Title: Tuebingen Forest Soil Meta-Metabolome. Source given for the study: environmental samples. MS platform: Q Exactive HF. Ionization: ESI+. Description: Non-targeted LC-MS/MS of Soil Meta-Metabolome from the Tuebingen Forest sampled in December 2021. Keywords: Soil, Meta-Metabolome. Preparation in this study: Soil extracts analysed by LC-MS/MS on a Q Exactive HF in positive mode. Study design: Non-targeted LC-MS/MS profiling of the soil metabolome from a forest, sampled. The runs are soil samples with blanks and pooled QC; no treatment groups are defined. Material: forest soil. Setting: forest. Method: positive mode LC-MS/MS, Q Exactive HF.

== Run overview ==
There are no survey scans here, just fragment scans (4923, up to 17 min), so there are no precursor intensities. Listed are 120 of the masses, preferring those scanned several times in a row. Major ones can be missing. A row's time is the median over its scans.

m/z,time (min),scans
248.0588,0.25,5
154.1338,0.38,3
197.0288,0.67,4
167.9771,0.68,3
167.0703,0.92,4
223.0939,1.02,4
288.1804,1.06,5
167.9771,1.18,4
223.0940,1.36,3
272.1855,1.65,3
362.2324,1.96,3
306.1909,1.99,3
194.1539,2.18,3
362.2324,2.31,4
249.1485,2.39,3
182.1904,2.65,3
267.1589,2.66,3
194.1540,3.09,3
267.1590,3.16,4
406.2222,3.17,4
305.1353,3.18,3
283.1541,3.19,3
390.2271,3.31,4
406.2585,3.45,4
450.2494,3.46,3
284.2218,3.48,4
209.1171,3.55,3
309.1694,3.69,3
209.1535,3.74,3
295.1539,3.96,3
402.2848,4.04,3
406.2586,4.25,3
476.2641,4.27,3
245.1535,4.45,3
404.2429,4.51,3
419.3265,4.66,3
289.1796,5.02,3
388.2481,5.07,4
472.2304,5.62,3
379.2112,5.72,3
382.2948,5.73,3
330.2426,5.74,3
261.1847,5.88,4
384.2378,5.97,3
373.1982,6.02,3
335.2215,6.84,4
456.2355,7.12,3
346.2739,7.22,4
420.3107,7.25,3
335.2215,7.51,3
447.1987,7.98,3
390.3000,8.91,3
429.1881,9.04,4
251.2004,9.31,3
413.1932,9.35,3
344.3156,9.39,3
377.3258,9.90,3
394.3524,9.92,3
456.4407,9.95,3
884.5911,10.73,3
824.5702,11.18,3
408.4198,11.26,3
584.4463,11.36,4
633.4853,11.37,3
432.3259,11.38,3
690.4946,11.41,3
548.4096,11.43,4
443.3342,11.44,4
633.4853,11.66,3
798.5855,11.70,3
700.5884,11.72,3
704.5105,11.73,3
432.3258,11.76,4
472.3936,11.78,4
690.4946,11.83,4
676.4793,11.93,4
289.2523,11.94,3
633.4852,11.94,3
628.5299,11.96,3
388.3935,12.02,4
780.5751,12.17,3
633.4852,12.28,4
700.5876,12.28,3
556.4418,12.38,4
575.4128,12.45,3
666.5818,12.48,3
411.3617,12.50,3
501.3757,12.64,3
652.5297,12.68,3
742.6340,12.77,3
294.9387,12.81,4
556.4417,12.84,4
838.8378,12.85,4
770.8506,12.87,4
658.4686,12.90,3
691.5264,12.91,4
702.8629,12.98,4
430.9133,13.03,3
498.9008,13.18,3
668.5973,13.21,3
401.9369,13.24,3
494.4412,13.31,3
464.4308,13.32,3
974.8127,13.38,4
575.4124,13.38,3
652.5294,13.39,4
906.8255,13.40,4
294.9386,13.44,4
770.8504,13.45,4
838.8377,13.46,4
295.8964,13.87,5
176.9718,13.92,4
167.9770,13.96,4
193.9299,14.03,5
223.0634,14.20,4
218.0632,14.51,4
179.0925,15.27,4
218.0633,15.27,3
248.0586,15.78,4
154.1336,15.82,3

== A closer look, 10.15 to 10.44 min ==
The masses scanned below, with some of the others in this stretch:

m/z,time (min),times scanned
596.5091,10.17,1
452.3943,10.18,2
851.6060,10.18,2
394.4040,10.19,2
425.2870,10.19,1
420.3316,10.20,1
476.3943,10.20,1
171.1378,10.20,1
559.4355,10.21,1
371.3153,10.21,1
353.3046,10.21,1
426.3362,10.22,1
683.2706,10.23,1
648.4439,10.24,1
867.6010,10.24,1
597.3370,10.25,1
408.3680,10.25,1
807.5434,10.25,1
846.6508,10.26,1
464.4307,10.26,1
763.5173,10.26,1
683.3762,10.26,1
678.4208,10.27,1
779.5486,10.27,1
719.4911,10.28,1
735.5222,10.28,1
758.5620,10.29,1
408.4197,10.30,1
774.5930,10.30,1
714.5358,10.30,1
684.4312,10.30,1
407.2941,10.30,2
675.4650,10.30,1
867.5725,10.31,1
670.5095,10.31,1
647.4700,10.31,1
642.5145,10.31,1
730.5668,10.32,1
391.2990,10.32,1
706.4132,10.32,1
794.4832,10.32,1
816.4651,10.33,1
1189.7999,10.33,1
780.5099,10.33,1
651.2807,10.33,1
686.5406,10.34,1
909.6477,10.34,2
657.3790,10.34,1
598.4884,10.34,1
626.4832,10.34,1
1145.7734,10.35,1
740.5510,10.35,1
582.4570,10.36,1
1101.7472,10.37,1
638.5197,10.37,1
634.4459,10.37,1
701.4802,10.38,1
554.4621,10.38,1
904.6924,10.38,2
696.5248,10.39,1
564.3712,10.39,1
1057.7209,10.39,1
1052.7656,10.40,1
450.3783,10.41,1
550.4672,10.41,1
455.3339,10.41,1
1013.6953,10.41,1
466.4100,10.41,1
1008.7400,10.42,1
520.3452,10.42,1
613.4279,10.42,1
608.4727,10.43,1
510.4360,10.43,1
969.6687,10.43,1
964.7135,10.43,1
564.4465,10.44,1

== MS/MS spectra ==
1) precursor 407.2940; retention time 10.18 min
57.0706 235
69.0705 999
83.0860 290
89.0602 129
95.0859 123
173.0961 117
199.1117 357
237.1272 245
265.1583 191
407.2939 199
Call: The ion is C28H39O2+.
Fragment ions:
407.2939 = C28H39O2+ precursor
265.1583 = C19H21O+ (loss of C9H18O)
237.1272 = C17H17O+ (loss of C11H22O)
199.1117 = C14H15O+
173.0961 = C12H13O+
95.0859 = C7H11+
83.0860 = C6H11+
69.0705 = C5H9+
57.0706 = C4H9+

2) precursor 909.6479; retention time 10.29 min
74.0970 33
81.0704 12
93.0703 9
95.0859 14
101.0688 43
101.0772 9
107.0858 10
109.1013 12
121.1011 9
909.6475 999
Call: By mass alone: 109.1013 C8H13+, 107.0858 C8H11+, 95.0859 C7H11+, 93.0703 C7H9+, 81.0704 C6H9+, 74.0970 C4H12N+.

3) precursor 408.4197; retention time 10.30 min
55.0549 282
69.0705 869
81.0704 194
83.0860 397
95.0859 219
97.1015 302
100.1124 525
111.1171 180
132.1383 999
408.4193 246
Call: Tentative composition C27H54NO+.
Fragment ions:
408.4193 = C27H54NO+ precursor
132.1383 = C7H18NO+
111.1171 = C8H15+
100.1124 = C6H14N+
97.1015 = C7H13+
95.0859 = C7H11+
83.0860 = C6H11+
81.0704 = C6H9+
69.0705 = C5H9+
55.0549 = C4H7+

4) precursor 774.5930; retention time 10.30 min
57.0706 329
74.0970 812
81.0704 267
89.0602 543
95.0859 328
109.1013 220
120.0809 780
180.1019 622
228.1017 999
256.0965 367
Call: By mass alone: 120.0809 C8H10N+, 109.1013 C8H13+, 95.0859 C7H11+, 89.0602 C4H9O2+, 81.0704 C6H9+, 74.0970 C4H12N+.

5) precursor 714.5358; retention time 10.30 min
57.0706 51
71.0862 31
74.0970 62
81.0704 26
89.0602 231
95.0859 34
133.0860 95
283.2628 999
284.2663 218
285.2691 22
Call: Likely CCCCCCCCCCCCCCCC(=O)OCCOCCOCCOCCOCCOCCOCCOCCOCCOCCO or a close isomer (C36H72O12, [M+NH4]+).
Fragment ions:
283.2628 = C18H35O2+
89.0602 = C4H9O2+
57.0706 = C4H9+

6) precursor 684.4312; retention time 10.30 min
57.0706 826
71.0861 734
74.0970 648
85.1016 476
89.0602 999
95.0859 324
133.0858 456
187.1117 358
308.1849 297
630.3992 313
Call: Tentative composition C36H62NO11+.
Fragment ions:
187.1117 = C13H15O+
95.0859 = C7H11+
89.0602 = C4H9O2+
85.1016 = C6H13+
74.0970 = C4H12N+
71.0861 = C5H11+
57.0706 = C4H9+

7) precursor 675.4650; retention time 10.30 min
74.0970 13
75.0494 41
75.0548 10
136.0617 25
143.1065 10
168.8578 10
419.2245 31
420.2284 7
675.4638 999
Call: The ion is C34H68NaO11+. Another ion of the same compound would help confirm this.

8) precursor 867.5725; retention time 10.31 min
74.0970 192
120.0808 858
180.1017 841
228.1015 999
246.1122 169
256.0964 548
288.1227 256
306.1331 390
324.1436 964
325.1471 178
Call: By mass alone: 120.0808 C8H10N+, 74.0970 C4H12N+.

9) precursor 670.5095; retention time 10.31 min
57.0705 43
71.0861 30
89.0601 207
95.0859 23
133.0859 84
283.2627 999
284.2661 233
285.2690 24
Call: Likely CCCCCCCCCCCCCCCC(=O)OCCOCCOCCOCCOCCOCCOCCOCCOCCO or a close isomer (C34H68O11, [M+NH4]+).
Fragment ions:
283.2627 = C18H35O2+
89.0601 = C4H9O2+
57.0705 = C4H9+

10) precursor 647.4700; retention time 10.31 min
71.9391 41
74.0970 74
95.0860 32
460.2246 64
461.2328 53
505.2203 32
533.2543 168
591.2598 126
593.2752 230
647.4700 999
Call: The ion is C33H68NaO10+. Another ion of the same compound would help confirm this.

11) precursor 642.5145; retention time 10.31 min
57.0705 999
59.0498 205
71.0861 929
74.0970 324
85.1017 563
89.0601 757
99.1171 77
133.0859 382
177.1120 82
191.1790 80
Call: The ion is C33H72NO10+. Class: Organooxygen compounds.
Fragment ions:
191.1790 = C14H23+
177.1120 = C8H17O4+
99.1171 = C7H15+
89.0601 = C4H9O2+
85.1017 = C6H13+
71.0861 = C5H11+
59.0498 = C3H7O+
57.0705 = C4H9+

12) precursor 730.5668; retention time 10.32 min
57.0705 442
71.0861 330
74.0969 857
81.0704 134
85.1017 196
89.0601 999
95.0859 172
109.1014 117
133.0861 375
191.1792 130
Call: Tentative composition C37H80NO12+.
Fragment ions:
191.1792 = C14H23+
109.1014 = C8H13+
95.0859 = C7H11+
89.0601 = C4H9O2+
85.1017 = C6H13+
81.0704 = C6H9+
71.0861 = C5H11+
57.0705 = C4H9+

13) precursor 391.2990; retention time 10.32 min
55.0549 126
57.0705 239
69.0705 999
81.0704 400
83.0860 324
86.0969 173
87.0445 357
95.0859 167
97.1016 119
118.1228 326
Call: By mass alone: 118.1228 C6H16NO+, 97.1016 C7H13+, 95.0859 C7H11+, 87.0445 C4H7O2+, 86.0969 C5H12N+, 83.0860 C6H11+, 81.0704 C6H9+, 69.0705 C5H9+.

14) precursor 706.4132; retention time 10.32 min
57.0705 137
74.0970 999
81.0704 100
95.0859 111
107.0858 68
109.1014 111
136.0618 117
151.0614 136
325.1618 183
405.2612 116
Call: By mass alone: 151.0614 C6H7N4O+, 136.0618 C5H6N5+, 109.1014 C8H13+, 107.0858 C8H11+, 95.0859 C7H11+, 81.0704 C6H9+, 74.0970 C4H12N+. Tentative formulas, best first: C34H56N7O9+ 0.12.

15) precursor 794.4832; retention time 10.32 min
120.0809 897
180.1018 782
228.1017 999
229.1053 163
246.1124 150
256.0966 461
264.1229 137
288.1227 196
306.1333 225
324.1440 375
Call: Likely formula C46H67NO10 ([M+H]+, ion C46H68NO10+).
Fragment ions:
324.1440 = C16H22NO6+
306.1333 = C16H20NO5+
288.1227 = C16H18NO4+
264.1229 = C14H18NO4+
256.0966 = C15H14NO3+
246.1124 = C14H16NO3+
228.1017 = C14H14NO2+
180.1018 = C10H14NO2+
120.0809 = C8H10N+

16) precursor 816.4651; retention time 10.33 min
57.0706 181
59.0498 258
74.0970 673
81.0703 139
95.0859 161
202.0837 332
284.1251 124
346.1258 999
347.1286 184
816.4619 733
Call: Elutes with scan 15, and together they fit one molecule, C46H67NO10, as [M+H]+ there and [M+Na]+ here. Without that clue: By mass alone: 95.0859 C7H11+, 81.0703 C6H9+, 74.0970 C4H12N+.

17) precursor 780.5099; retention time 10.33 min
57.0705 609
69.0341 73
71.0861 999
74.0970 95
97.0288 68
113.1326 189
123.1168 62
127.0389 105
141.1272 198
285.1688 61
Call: By mass alone: 141.1272 C9H17O+, 127.0389 C6H7O3+, 113.1326 C8H17+, 97.0288 C5H5O2+, 74.0970 C4H12N+, 71.0861 C5H11+.

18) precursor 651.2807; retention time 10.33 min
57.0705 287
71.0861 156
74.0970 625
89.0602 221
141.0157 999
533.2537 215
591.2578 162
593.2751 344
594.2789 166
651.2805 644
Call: By mass alone: 89.0602 C4H9O2+, 74.0970 C4H12N+.

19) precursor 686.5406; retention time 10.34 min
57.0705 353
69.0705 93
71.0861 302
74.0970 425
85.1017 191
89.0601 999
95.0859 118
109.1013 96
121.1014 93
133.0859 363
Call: Tentative composition C35H76NO11+.
Fragment ions:
109.1013 = C8H13+
95.0859 = C7H11+
89.0601 = C4H9O2+
85.1017 = C6H13+
71.0861 = C5H11+
69.0705 = C5H9+
57.0705 = C4H9+

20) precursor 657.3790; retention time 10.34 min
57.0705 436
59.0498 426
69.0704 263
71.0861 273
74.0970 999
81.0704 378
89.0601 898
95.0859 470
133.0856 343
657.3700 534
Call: By mass alone: 95.0859 C7H11+, 89.0601 C4H9O2+, 81.0704 C6H9+, 74.0970 C4H12N+, 71.0861 C5H11+, 69.0704 C5H9+. Tentative formulas, best first: C29H57N2O14+ 0.14.

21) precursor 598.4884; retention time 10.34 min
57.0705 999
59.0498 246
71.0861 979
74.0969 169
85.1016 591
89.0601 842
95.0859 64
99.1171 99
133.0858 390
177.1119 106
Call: Likely formula C31H64O9 ([M+NH4]+, ion C31H68NO9+). Class: Organooxygen compounds.
Fragment ions:
99.1171 = C7H15+
95.0859 = C7H11+
85.1016 = C6H13+
71.0861 = C5H11+
59.0498 = C3H7O+
57.0705 = C4H9+
Chance of each structure for C31H64O9 [M+NH4]+:
CCCCCCCCCCCCOCC(C)OCC(C)OCC(C)OCCOCCOCCOCCOCCO (20%)
CCCCCCCCCCCCCCCOCCOCCOCCOCCOCCOCCOCCOCCO (12%)
CCCCCCCCCCCCCOCC(C)OCC(C)OCCOCCOCCOCCOCCOCCO (6%)
none of these (62%)

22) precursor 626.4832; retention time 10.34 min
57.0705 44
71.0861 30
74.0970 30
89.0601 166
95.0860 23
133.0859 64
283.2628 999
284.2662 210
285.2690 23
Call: Likely CCCCCCCCCCCCCCCC(=O)OCCOCCOCCOCCOCCOCCOCCOCCO or a close isomer (C32H64O10, [M+NH4]+).
Fragment ions:
283.2628 = C18H35O2+
89.0601 = C4H9O2+
57.0705 = C4H9+

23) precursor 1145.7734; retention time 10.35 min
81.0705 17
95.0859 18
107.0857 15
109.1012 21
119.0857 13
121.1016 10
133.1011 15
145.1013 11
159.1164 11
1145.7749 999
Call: By mass alone: 119.0857 C9H11+, 109.1012 C8H13+, 107.0857 C8H11+, 95.0859 C7H11+.

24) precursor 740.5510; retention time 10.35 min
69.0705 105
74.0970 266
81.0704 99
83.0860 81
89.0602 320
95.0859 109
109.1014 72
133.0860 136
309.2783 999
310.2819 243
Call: The ion is C38H78NO12+.
Fragment ions:
309.2783 = C20H37O2+
109.1014 = C8H13+
95.0859 = C7H11+
89.0602 = C4H9O2+
83.0860 = C6H11+
81.0704 = C6H9+
69.0705 = C5H9+

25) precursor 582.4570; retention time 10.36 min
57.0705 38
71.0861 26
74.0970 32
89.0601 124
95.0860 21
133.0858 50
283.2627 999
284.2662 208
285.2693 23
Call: Likely CCCCCCCCCCCCCCCC(=O)OCCOCCOCCOCCOCCOCCOCCO or a close isomer (C30H60O9, [M+NH4]+).
Fragment ions:
283.2627 = C18H35O2+
89.0601 = C4H9O2+

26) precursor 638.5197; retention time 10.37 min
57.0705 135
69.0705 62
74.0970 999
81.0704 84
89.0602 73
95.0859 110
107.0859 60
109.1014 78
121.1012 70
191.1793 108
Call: Tentative composition C34H72NO9+. Another ion of the same compound would help confirm this.
Fragment ions:
191.1793 = C14H23+
109.1014 = C8H13+
107.0859 = C8H11+
95.0859 = C7H11+
81.0704 = C6H9+
74.0970 = C4H12N+
69.0705 = C5H9+
57.0705 = C4H9+

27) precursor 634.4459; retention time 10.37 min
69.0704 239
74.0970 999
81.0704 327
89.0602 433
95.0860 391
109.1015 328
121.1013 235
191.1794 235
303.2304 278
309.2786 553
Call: The ion is C40H60NO5+. Class: Prenol lipids. This scan alone may not settle the call.
Fragment ions:
309.2786 = C20H37O2+
191.1794 = C14H23+
109.1015 = C8H13+
95.0860 = C7H11+
81.0704 = C6H9+
69.0704 = C5H9+

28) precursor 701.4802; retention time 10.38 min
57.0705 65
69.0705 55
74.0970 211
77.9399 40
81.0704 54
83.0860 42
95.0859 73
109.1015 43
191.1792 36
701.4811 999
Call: Tentative composition C36H70NaO11+. Another ion of the same compound would help confirm this.
Fragment ions:
701.4811 = C36H70NaO11+ precursor
191.1792 = C14H23+
109.1015 = C8H13+
95.0859 = C7H11+
83.0860 = C6H11+
81.0704 = C6H9+
69.0705 = C5H9+
57.0705 = C4H9+

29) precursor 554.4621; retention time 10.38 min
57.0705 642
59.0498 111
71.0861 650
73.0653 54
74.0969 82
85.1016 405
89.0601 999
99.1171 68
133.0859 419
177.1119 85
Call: [M+NH4]+ of C29H60O8; a weak lead is CCCCCCCCCCCCCCCOCCOCCOCCOCCOCCOCCOCCO or something close to it.
Fragment ions:
99.1171 = C7H15+
85.1016 = C6H13+
73.0653 = C4H9O+
71.0861 = C5H11+
59.0498 = C3H7O+
57.0705 = C4H9+

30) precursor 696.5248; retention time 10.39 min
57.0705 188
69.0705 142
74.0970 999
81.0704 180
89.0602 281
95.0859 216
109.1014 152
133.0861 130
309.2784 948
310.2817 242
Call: Tentative composition C36H74NO11+. This scan alone may not settle the call.
Fragment ions:
309.2784 = C20H37O2+
109.1014 = C8H13+
95.0859 = C7H11+
89.0602 = C4H9O2+
81.0704 = C6H9+
69.0705 = C5H9+
57.0705 = C4H9+

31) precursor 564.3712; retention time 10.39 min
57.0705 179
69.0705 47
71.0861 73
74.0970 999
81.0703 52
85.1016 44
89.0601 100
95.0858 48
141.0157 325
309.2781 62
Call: By mass alone: 89.0601 C4H9O2+, 81.0703 C6H9+, 74.0970 C4H12N+, 71.0861 C5H11+.

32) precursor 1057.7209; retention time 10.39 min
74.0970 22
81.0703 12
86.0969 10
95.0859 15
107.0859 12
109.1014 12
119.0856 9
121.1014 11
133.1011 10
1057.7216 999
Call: By mass alone: 119.0856 C9H11+, 109.1014 C8H13+, 107.0859 C8H11+, 95.0859 C7H11+, 86.0969 C5H12N+, 81.0703 C6H9+, 74.0970 C4H12N+.

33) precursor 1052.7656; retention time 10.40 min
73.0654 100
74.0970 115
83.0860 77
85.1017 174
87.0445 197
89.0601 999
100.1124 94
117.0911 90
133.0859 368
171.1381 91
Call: [M+NH4]+ of C52H106O19; a weak lead is CCCCCCCCCCCCCCCCOCCOCCOCCOCCOCCOCCOCCOCCOCCOCCOCCOCCOCCOCCOCCOCCOCCOCCO or something close to it.
Fragment ions:
171.1381 = C10H19O2+
117.0911 = C6H13O2+
89.0601 = C4H9O2+
87.0445 = C4H7O2+
85.1017 = C6H13+
83.0860 = C6H11+
73.0654 = C4H9O+

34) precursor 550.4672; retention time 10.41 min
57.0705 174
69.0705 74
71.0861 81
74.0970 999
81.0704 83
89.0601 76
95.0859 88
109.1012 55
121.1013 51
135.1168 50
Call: Tentative composition C30H64NO7+.
Fragment ions:
109.1012 = C8H13+
95.0859 = C7H11+
81.0704 = C6H9+
71.0861 = C5H11+
69.0705 = C5H9+
57.0705 = C4H9+

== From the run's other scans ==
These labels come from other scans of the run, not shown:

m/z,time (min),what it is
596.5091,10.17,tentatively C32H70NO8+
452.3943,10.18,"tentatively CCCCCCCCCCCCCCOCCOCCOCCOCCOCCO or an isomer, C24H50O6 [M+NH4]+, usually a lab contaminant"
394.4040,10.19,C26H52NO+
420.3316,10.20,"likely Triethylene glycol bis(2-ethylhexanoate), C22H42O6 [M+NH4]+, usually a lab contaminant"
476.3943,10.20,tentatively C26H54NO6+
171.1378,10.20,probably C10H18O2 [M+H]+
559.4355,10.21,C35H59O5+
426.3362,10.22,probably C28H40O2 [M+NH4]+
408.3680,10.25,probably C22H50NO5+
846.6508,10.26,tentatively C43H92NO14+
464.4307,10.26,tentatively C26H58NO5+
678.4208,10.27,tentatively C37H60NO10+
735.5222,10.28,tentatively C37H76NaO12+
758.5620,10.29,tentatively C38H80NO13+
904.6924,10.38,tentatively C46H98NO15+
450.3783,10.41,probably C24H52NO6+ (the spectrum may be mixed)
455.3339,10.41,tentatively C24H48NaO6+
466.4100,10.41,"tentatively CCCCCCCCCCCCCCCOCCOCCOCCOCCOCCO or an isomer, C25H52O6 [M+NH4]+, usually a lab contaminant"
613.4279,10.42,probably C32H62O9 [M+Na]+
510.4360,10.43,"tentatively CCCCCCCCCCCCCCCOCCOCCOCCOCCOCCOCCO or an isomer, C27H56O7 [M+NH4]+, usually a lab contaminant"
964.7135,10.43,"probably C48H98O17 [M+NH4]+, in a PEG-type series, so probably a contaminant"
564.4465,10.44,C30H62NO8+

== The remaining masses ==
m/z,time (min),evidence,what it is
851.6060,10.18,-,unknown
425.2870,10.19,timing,"probably [M+Na]+ of the molecule that gives 420.3316 (likely Triethylene glycol bis(2-ethylhexanoate)), usually a lab contaminant"
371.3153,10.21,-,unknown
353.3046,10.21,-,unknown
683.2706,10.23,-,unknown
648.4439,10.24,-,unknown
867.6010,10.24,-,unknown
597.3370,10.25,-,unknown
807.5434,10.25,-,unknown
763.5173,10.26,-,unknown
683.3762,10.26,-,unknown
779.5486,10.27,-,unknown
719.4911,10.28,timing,"probably [M+Na]+ of the molecule that gives 714.5358 (C36H72O12), usually a lab contaminant"
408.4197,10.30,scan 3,tentatively C27H54NO+
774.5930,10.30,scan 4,unknown
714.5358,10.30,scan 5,"likely CCCCCCCCCCCCCCCC(=O)OCCOCCOCCOCCOCCOCCOCCOCCOCCOCCO or an isomer, C36H72O12 [M+NH4]+, usually a lab contaminant"
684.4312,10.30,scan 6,tentatively C36H62NO11+
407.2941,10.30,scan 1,C28H39O2+
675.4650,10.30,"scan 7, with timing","probably [M+Na]+ of the molecule that gives 670.5095 (C34H68O11), usually a lab contaminant"
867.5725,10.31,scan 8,unknown
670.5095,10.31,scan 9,"likely CCCCCCCCCCCCCCCC(=O)OCCOCCOCCOCCOCCOCCOCCOCCOCCO or an isomer, C34H68O11 [M+NH4]+, usually a lab contaminant"
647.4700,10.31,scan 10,probably C33H68NaO10+
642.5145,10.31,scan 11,C33H72NO10+
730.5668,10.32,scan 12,tentatively C37H80NO12+
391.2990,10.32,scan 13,unknown
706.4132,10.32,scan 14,unknown
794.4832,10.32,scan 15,probably C46H67NO10 [M+H]+
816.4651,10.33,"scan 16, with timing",probably [M+Na]+ of the molecule that gives 794.4832 (C46H67NO10)
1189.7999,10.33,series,"likely an ethoxylated polymer, one of a series with steps of C2H4O"
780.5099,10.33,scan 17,unknown
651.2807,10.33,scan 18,unknown
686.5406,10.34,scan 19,tentatively C35H76NO11+
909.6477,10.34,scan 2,unknown
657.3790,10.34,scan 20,unknown
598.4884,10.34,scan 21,"probably C31H64O9 [M+NH4]+, in a PEG-type series, so probably a contaminant"
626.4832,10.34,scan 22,"likely CCCCCCCCCCCCCCCC(=O)OCCOCCOCCOCCOCCOCCOCCOCCO or an isomer, C32H64O10 [M+NH4]+, usually a lab contaminant"
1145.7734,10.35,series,"likely an ethoxylated polymer, one of a series with steps of C2H4O"
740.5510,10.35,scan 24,C38H78NO12+
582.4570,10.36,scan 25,"likely CCCCCCCCCCCCCCCC(=O)OCCOCCOCCOCCOCCOCCOCCO or an isomer, C30H60O9 [M+NH4]+, usually a lab contaminant"
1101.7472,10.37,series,"likely an ethoxylated polymer, one of a series with steps of C2H4O"
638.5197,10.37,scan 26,tentatively C34H72NO9+
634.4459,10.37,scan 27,probably C40H60NO5+
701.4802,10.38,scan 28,tentatively C36H70NaO11+
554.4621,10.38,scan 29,"tentatively CCCCCCCCCCCCCCCOCCOCCOCCOCCOCCOCCOCCO or an isomer, C29H60O8 [M+NH4]+, usually a lab contaminant"
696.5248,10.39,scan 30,tentatively C36H74NO11+
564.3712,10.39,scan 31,unknown
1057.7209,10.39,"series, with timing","probably [M+Na]+ of the molecule that gives 1052.7656 (C52H106O19), usually a lab contaminant"
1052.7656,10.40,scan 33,"tentatively CCCCCCCCCCCCCCCCOCCOCCOCCOCCOCCOCCOCCOCCOCCOCCOCCOCCOCCOCCOCCOCCOCCOCCO or an isomer, C52H106O19 [M+NH4]+, usually a lab contaminant"
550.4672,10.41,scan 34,tentatively C30H64NO7+
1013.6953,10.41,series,"likely an ethoxylated polymer, one of a series with steps of C2H4O"
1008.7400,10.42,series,"likely an ethoxylated polymer, one of a series with steps of C2H4O"
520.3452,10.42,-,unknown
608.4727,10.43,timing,probably [M+NH4]+ of the molecule that gives 613.4279 (C32H62O9)
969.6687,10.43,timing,"probably [M+Na]+ of the molecule that gives 964.7135 (C48H98O17), in a PEG-type series, so probably a contaminant"

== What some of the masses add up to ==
- At 10.20 min, 2 masses probably come from one molecule, likely Triethylene glycol bis(2-ethylhexanoate) (C22H42O6), usually a lab contaminant: 420.3316 [M+NH4]+ and 425.2870 [M+Na]+.
- At 10.30 min, 2 masses probably come from one molecule, likely CCCCCCCCCCCCCCCC(=O)OCCOCCOCCOCCOCCOCCOCCOCCOCCOCCO or an isomer (C36H72O12), usually a lab contaminant: 714.5358 [M+NH4]+ and 719.4911 [M+Na]+.
- At 10.31 min, 2 masses probably come from one molecule, likely CCCCCCCCCCCCCCCC(=O)OCCOCCOCCOCCOCCOCCOCCOCCOCCO or an isomer (C34H68O11), usually a lab contaminant: 670.5095 [M+NH4]+ and 675.4650 [M+Na]+.
- At 10.32 min, 2 masses probably come from one molecule, C46H67NO10: 794.4832 [M+H]+ and 816.4651 [M+Na]+.
- At 10.40 min, 2 masses probably come from one molecule, tentatively CCCCCCCCCCCCCCCCOCCOCCOCCOCCOCCOCCOCCOCCOCCOCCOCCOCCOCCOCCOCCOCCOCCOCCO or an isomer (C52H106O19), usually a lab contaminant: 1052.7656 [M+NH4]+ and 1057.7209 [M+Na]+.
- At 10.42 min, 2 masses probably come from one molecule, C32H62O9: 613.4279 [M+Na]+ and 608.4727 [M+NH4]+.
- At 10.43 min, 2 masses probably come from one molecule, C48H98O17, in a PEG-type series, so probably a contaminant: 964.7135 [M+NH4]+ and 969.6687 [M+Na]+.